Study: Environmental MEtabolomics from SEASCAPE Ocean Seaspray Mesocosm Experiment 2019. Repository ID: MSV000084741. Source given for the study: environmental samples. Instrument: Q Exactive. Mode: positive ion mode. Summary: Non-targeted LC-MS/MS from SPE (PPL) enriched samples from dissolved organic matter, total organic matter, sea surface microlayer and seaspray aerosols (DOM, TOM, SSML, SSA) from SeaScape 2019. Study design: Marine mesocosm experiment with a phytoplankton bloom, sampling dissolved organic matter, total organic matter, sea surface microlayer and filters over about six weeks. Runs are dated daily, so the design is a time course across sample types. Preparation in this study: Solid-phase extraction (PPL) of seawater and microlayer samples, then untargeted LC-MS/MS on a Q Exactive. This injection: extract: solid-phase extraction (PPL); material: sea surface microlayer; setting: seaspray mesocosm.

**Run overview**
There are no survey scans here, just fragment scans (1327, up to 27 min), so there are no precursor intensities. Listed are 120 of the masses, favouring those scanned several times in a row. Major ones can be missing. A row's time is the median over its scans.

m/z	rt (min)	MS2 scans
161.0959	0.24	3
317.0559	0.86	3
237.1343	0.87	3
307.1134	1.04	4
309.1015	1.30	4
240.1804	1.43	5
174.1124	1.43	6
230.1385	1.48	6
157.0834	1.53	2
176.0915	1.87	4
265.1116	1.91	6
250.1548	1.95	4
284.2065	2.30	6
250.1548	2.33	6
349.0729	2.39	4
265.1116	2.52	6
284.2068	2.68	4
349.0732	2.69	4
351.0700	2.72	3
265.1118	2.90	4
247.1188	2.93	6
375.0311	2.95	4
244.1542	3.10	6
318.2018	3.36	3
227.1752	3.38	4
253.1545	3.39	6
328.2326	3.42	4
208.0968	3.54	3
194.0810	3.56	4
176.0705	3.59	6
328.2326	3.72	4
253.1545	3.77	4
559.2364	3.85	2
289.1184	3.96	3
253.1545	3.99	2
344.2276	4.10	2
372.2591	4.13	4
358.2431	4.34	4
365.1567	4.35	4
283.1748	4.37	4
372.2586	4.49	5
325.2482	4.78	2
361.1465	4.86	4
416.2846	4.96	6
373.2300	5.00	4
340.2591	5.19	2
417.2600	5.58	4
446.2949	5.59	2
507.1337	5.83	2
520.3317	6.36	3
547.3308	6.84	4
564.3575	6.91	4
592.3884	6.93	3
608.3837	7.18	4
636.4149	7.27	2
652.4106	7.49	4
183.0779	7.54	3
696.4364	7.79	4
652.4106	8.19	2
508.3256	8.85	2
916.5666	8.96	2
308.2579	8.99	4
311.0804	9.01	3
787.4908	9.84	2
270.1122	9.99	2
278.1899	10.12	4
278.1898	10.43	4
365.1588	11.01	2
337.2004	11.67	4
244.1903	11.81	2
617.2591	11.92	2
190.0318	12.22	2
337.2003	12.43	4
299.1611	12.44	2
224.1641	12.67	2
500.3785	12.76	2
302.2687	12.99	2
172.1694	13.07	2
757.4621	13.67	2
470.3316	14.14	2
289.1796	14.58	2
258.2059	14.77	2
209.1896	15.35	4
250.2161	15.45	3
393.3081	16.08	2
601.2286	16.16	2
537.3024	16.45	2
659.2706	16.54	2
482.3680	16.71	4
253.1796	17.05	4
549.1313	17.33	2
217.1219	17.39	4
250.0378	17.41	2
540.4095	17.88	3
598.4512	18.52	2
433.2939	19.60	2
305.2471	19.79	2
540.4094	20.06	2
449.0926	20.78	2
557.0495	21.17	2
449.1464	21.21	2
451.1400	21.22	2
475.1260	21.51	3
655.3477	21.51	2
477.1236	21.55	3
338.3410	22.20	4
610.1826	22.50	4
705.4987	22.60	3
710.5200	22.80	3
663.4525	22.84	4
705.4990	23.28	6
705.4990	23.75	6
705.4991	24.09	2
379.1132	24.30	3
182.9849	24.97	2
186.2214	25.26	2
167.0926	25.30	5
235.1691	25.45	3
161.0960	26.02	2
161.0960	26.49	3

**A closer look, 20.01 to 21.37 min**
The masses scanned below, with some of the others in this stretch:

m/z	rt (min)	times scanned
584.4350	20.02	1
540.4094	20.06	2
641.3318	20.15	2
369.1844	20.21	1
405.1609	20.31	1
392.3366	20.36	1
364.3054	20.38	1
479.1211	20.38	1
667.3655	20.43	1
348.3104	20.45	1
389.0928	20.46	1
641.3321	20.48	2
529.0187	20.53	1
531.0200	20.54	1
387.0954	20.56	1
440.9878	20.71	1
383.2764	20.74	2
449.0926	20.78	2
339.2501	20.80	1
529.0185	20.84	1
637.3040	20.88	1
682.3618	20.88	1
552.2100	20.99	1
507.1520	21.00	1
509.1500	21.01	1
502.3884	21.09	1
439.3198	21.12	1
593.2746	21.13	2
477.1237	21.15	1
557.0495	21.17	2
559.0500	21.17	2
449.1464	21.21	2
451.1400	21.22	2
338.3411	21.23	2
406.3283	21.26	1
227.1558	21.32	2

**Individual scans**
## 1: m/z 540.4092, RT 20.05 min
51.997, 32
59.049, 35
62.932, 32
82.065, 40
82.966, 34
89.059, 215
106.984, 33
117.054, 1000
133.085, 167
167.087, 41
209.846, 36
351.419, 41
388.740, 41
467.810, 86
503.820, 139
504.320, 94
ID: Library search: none. Ranked ion formulas (unconfirmed): C27H58NO9+ 0.32. By mass alone: 133.085 C6H13O3+, 117.054 C5H9O3+, 89.059 C4H9O2+. Possible markers: 133.085 (polyethylene glycol unit), 89.059 (polyethylene glycol unit).

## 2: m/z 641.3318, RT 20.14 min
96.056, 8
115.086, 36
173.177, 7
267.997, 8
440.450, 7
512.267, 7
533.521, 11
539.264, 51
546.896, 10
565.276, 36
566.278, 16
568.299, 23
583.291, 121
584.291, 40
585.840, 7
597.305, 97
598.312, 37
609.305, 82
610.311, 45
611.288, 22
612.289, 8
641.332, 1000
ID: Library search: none. Formula: undetermined. Neutral losses: CH4O to 609.305. By mass alone: 115.086 C5H11N2O+.

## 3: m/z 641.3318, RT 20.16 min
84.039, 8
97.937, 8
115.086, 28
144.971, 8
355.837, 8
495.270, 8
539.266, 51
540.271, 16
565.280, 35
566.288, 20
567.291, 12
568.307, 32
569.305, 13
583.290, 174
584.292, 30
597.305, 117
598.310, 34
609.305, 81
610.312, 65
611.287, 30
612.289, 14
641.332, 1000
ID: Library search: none. Formula: undetermined. Neutral losses: CH4O to 609.305. By mass alone: 115.086 C5H11N2O+.

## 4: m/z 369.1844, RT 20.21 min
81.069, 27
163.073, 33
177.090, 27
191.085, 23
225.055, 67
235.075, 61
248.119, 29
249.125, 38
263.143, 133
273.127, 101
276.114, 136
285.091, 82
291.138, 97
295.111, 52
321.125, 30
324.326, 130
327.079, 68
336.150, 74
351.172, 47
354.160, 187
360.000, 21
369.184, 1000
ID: C26H25O2+; most likely C26H24O2 as [M+H]+. No structure assigned.
Fragment ions:
  81.069 = C6H9+
  177.090 = C11H13O2+
  191.085 = C15H11+
  235.075 = C16H11O2+
  248.119 = C18H16O+•
  263.143 = C19H19O+
  273.127 = C20H17O+ loss of C6H8O
  276.114 = C19H16O2+•
  285.091 = C20H13O2+ loss of C6H12
  291.138 = C20H19O2+ loss of C6H6
  295.111 = C22H15O+ loss of C4H10O
  321.125 = C24H17O+
  336.150 = C25H20O+•
  354.160 = C25H22O2+•
  369.184 = precursor

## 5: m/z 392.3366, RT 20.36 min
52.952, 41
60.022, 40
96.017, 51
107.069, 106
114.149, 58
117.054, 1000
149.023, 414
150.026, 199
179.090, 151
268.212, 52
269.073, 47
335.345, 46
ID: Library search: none. Formula: undetermined. By mass alone: 117.054 C5H9O3+, 107.069 C4H11O3+.

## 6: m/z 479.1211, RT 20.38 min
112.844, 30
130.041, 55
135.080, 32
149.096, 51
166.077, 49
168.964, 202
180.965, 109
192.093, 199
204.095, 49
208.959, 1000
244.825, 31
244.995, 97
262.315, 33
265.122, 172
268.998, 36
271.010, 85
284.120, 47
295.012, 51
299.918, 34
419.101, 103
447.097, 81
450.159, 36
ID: C27H28BrO3+; most likely C27H27BrO3 as [M+H]+. No structure assigned.
Fragment ions:
  149.096 = C10H13O+
  168.964 = C7H6Br+
  180.965 = C8H6Br+
  192.093 = C15H12+•
  208.959 = C9H6BrO+
  244.995 = C13H10Br+
  265.122 = C18H17O2+
  271.010 = C15H12Br+
  295.012 = C17H12Br+
  419.101 = C25H24BrO+ loss of C2H4O2

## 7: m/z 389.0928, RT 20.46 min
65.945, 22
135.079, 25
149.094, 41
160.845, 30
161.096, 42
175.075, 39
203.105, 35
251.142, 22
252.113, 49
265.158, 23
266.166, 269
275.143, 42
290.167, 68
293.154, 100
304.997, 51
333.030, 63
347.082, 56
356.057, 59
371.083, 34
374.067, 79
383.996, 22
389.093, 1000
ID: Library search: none. Formula: undetermined. Neutral losses: H2O to 371.083, C2H2O to 347.082, C4H8 to 333.030.

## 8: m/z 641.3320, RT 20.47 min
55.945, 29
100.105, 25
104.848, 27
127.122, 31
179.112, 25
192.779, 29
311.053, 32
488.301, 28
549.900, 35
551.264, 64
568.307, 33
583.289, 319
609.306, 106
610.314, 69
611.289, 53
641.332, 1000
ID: Tentative composition C37H45N4O6+. Likely class: Tetrapyrroles and derivatives.
Fragment ions:
  551.264 = C33H35N4O4+ loss of C4H10O2
  583.289 = C34H39N4O5+ loss of C3H6O
  609.306 = C36H41N4O5+ loss of CH4O
  610.314 = C36H42N4O5+•
  641.332 = precursor
Ranked candidates for C37H44N4O6 [M+H]+:
  CCc1c(C)c2cc3[nH]c(cc4nc(c(CC(=O)OC)c5nc(cc1[nH]2)C(C)=C5C(=O)OC)C(CCC(=O)OC)C4C)c(C)c3CC, p=0.46
  none of these, p=0.54

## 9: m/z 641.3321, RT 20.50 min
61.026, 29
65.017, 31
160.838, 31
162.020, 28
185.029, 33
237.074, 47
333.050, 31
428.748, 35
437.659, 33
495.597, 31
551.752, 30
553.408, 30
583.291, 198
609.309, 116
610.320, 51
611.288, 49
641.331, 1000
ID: Tentative composition C37H45N4O6+. This scan alone may not settle the call.

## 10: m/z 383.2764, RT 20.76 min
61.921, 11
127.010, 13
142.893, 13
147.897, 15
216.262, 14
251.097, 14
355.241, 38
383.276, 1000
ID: Tentative composition C20H40NaO5+. This ion alone may not settle the call.

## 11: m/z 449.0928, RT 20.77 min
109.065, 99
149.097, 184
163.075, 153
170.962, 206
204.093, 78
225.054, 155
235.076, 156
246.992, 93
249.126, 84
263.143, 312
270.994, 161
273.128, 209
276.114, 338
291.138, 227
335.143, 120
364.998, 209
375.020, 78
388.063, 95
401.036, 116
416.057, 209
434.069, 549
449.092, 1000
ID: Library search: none. Ranked ion formulas (unconfirmed): C21H22ClN2O5S+ 0.27. By mass alone: 109.065 C7H9O+.

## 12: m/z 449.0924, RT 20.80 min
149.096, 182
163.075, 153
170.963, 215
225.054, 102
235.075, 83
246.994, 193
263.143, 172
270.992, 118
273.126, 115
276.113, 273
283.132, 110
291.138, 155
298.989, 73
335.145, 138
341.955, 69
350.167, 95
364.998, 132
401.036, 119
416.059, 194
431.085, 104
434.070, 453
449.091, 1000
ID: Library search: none. Ranked ion formulas (unconfirmed): C21H22ClN2O5S+ 0.33. By mass alone: 149.096 C10H13O+.

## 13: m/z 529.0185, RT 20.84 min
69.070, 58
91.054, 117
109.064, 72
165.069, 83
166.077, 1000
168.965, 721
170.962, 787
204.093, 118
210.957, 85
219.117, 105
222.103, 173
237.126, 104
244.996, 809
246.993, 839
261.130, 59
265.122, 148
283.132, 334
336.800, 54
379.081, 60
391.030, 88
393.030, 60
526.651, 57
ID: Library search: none. Formula: undetermined. By mass alone: 109.064 C7H9O+, 91.054 C7H7+, 69.070 C5H9+.

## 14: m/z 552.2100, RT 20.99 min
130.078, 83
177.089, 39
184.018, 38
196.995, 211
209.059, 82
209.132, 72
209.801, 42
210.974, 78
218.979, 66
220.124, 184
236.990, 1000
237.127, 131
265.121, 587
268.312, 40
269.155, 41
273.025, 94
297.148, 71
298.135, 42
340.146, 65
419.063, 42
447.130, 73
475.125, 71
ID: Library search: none. Ranked ion formulas (unconfirmed): C25H35N3O9P+ 0.20.

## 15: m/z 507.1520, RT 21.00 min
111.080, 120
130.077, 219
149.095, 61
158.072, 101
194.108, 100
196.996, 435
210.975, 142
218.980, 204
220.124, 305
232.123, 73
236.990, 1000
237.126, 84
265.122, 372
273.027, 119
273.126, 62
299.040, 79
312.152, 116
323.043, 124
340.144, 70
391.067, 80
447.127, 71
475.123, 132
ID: Reads as calcium adduct ion (CaC15H35N2O12S+).

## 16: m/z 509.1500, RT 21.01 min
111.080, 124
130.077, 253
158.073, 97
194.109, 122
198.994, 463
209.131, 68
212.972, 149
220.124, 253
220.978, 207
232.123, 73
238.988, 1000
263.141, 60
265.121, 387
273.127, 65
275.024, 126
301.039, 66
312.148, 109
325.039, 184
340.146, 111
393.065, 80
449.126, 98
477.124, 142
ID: Reads as calcium adduct ion (CaC15H32N3O12Na+).

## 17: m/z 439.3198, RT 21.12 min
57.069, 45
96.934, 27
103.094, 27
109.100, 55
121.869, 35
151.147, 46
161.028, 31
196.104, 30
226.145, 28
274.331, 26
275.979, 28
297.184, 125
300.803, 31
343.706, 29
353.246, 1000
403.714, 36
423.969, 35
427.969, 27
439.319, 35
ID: Tentative composition C29H43O3+. This scan alone may not settle the call.
Fragment ions:
  57.069 = C4H9+
  151.147 = C11H19+
  297.184 = C20H25O2+
  353.246 = C24H33O2+ loss of C5H10O
  439.319 = precursor

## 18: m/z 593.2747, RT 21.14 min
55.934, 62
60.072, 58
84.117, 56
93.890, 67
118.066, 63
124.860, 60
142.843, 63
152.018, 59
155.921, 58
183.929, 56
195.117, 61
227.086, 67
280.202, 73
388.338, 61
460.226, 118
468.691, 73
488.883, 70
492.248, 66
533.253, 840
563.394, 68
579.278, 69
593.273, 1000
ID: Tentative composition C35H37N4O5+. This ion alone may not settle the call.
Fragment ions:
  195.117 = C15H15+
  227.086 = C18H11+
  280.202 = C15H26N3O2+
  460.226 = C32H30NO2+
  533.253 = C33H33N4O3+ loss of C2H4O2
  593.273 = precursor

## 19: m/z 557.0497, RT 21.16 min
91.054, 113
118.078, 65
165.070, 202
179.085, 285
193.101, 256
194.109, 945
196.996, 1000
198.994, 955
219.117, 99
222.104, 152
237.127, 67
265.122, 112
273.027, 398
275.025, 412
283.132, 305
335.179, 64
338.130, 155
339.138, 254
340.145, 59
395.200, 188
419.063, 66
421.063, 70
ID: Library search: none. Formula: undetermined. By mass alone: 91.054 C7H7+.

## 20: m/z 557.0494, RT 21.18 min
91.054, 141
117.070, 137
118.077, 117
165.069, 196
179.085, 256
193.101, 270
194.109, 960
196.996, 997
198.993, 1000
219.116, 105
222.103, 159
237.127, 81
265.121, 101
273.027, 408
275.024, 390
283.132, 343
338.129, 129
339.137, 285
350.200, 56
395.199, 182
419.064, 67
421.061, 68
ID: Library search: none. Formula: undetermined. By mass alone: 117.070 C9H9+, 91.054 C7H7+.

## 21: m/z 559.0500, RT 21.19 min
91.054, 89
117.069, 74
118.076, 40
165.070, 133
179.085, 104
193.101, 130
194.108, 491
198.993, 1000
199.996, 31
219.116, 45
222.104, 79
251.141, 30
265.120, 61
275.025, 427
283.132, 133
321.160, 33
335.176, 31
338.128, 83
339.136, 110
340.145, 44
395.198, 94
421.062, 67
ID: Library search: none. Formula: undetermined. By mass alone: 117.069 C9H9+, 91.054 C7H7+.

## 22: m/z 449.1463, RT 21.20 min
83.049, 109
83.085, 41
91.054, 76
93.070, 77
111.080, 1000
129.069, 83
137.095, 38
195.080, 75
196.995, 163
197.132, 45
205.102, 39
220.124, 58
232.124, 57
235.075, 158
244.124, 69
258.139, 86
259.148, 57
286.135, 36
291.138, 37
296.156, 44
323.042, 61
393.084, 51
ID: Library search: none. Ranked ion formulas (unconfirmed): C21H26N2O7P+ 0.60. The first would be C21H25N2O7P as [M+H]+. Under C21H26N2O7P+: peaks explained: 393.084 C17H18N2O7P+, 323.042 C13H12N2O6P+, 259.148 C20H19+, 235.075 C16H11O2+, 197.132 C15H17+, 196.995 C3H6N2O6P+, 195.080 C14H11O+, 129.069 C10H9+, 111.080 C7H11O+, 93.070 C7H9+, 91.054 C7H7+, 83.085 C6H11+, 83.049 C5H7O+.

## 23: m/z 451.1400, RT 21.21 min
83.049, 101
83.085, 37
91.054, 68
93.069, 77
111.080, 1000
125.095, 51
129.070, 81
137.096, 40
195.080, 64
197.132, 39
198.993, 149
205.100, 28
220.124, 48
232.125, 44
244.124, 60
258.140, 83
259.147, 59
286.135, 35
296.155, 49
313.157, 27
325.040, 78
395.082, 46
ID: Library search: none. Formula: undetermined. By mass alone: 129.070 C10H9+, 125.095 C8H13O+, 111.080 C7H11O+, 93.069 C7H9+, 91.054 C7H7+, 83.049 C5H7O+.

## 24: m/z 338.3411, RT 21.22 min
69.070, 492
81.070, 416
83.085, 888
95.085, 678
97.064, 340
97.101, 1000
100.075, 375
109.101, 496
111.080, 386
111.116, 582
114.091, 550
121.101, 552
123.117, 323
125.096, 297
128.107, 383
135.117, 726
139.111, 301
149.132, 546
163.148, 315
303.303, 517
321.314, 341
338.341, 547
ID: C22H44NO+; most likely C22H43NO as [M+H]+. No structure assigned. Likely class: Fatty Acyls.
Fragment ions:
  69.070 = C5H9+
  81.070 = C6H9+
  83.085 = C6H11+
  95.085 = C7H11+
  97.064 = C6H9O+
  97.101 = C7H13+
  100.075 = C5H10NO+
  109.101 = C8H13+
  111.080 = C7H11O+
  111.116 = C8H15+
  114.091 = C6H12NO+
  121.101 = C9H13+
  123.117 = C9H15+
  125.096 = C8H13O+
  128.107 = C7H14NO+
  135.117 = C10H15+
  139.111 = C9H15O+
  149.132 = C11H17+
  163.148 = C12H19+
  303.303 = C22H39+ loss of H2O + NH3
  321.314 = C22H41O+ loss of NH3
  338.341 = precursor

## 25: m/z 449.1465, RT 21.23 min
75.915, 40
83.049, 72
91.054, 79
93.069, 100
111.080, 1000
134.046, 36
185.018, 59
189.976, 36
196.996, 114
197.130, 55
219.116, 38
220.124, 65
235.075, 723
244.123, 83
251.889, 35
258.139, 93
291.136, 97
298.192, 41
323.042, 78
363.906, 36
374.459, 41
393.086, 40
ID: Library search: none. Ranked ion formulas (unconfirmed): C21H26N2O7P+ 0.57; C22H26ClN2O6+ 0.10. The first would be C21H25N2O7P as [M+H]+. Under C21H26N2O7P+: peaks explained: 323.042 C13H12N2O6P+, 235.075 C16H11O2+, 196.996 C3H6N2O6P+, 111.080 C7H11O+, 93.069 C7H9+, 91.054 C7H7+, 83.049 C5H7O+.

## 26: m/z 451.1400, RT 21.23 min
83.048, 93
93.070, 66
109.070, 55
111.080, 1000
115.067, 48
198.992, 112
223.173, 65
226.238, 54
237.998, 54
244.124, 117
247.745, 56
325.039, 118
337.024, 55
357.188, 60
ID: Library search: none. Formula: undetermined. By mass alone: 111.080 C7H11O+, 93.070 C7H9+.

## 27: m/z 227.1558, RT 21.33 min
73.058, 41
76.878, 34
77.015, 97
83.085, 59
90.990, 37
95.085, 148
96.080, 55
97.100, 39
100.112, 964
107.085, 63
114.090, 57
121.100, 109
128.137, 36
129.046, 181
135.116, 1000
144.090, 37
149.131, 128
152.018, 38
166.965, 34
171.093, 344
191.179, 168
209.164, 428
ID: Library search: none. Formula: undetermined. Neutral losses: HCl to 191.179, C4H8 to 171.093. By mass alone: 149.131 C11H17+, 135.116 C10H15+, 121.100 C9H13+, 107.085 C8H11+, 100.112 C6H14N+, 95.085 C7H11+, 83.085 C6H11+.

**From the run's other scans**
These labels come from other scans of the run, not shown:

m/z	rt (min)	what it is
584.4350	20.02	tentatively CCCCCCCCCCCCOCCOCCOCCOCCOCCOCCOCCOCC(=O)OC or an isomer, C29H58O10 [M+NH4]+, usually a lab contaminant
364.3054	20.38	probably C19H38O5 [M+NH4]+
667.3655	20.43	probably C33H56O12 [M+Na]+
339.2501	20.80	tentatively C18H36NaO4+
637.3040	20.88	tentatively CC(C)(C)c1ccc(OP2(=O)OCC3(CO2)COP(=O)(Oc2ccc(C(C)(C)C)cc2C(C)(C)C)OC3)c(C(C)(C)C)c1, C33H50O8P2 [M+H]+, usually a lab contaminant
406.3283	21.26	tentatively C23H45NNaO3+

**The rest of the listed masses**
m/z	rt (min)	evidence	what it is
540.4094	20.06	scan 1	no label
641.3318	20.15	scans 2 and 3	no label
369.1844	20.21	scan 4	probably C26H24O2 [M+H]+
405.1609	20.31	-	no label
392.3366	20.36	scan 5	no label
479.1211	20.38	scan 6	probably C27H27BrO3 [M+H]+
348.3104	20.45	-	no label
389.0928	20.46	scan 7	no label
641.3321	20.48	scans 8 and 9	tentatively C37H45N4O6+
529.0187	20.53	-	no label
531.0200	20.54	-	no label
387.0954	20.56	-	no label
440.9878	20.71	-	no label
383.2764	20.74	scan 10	tentatively C20H40NaO5+
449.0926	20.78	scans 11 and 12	no label
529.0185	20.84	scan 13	no label
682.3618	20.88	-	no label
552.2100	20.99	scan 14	no label
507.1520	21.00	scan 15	probably a calcium adduct ion
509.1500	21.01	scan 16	probably a calcium adduct ion
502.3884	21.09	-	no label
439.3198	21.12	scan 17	tentatively C29H43O3+
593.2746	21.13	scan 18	tentatively C35H37N4O5+
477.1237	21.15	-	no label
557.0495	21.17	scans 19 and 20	no label
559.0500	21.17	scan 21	no label
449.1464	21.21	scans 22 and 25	no label
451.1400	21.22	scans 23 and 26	no label
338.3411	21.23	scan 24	probably C22H43NO [M+H]+
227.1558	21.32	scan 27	no label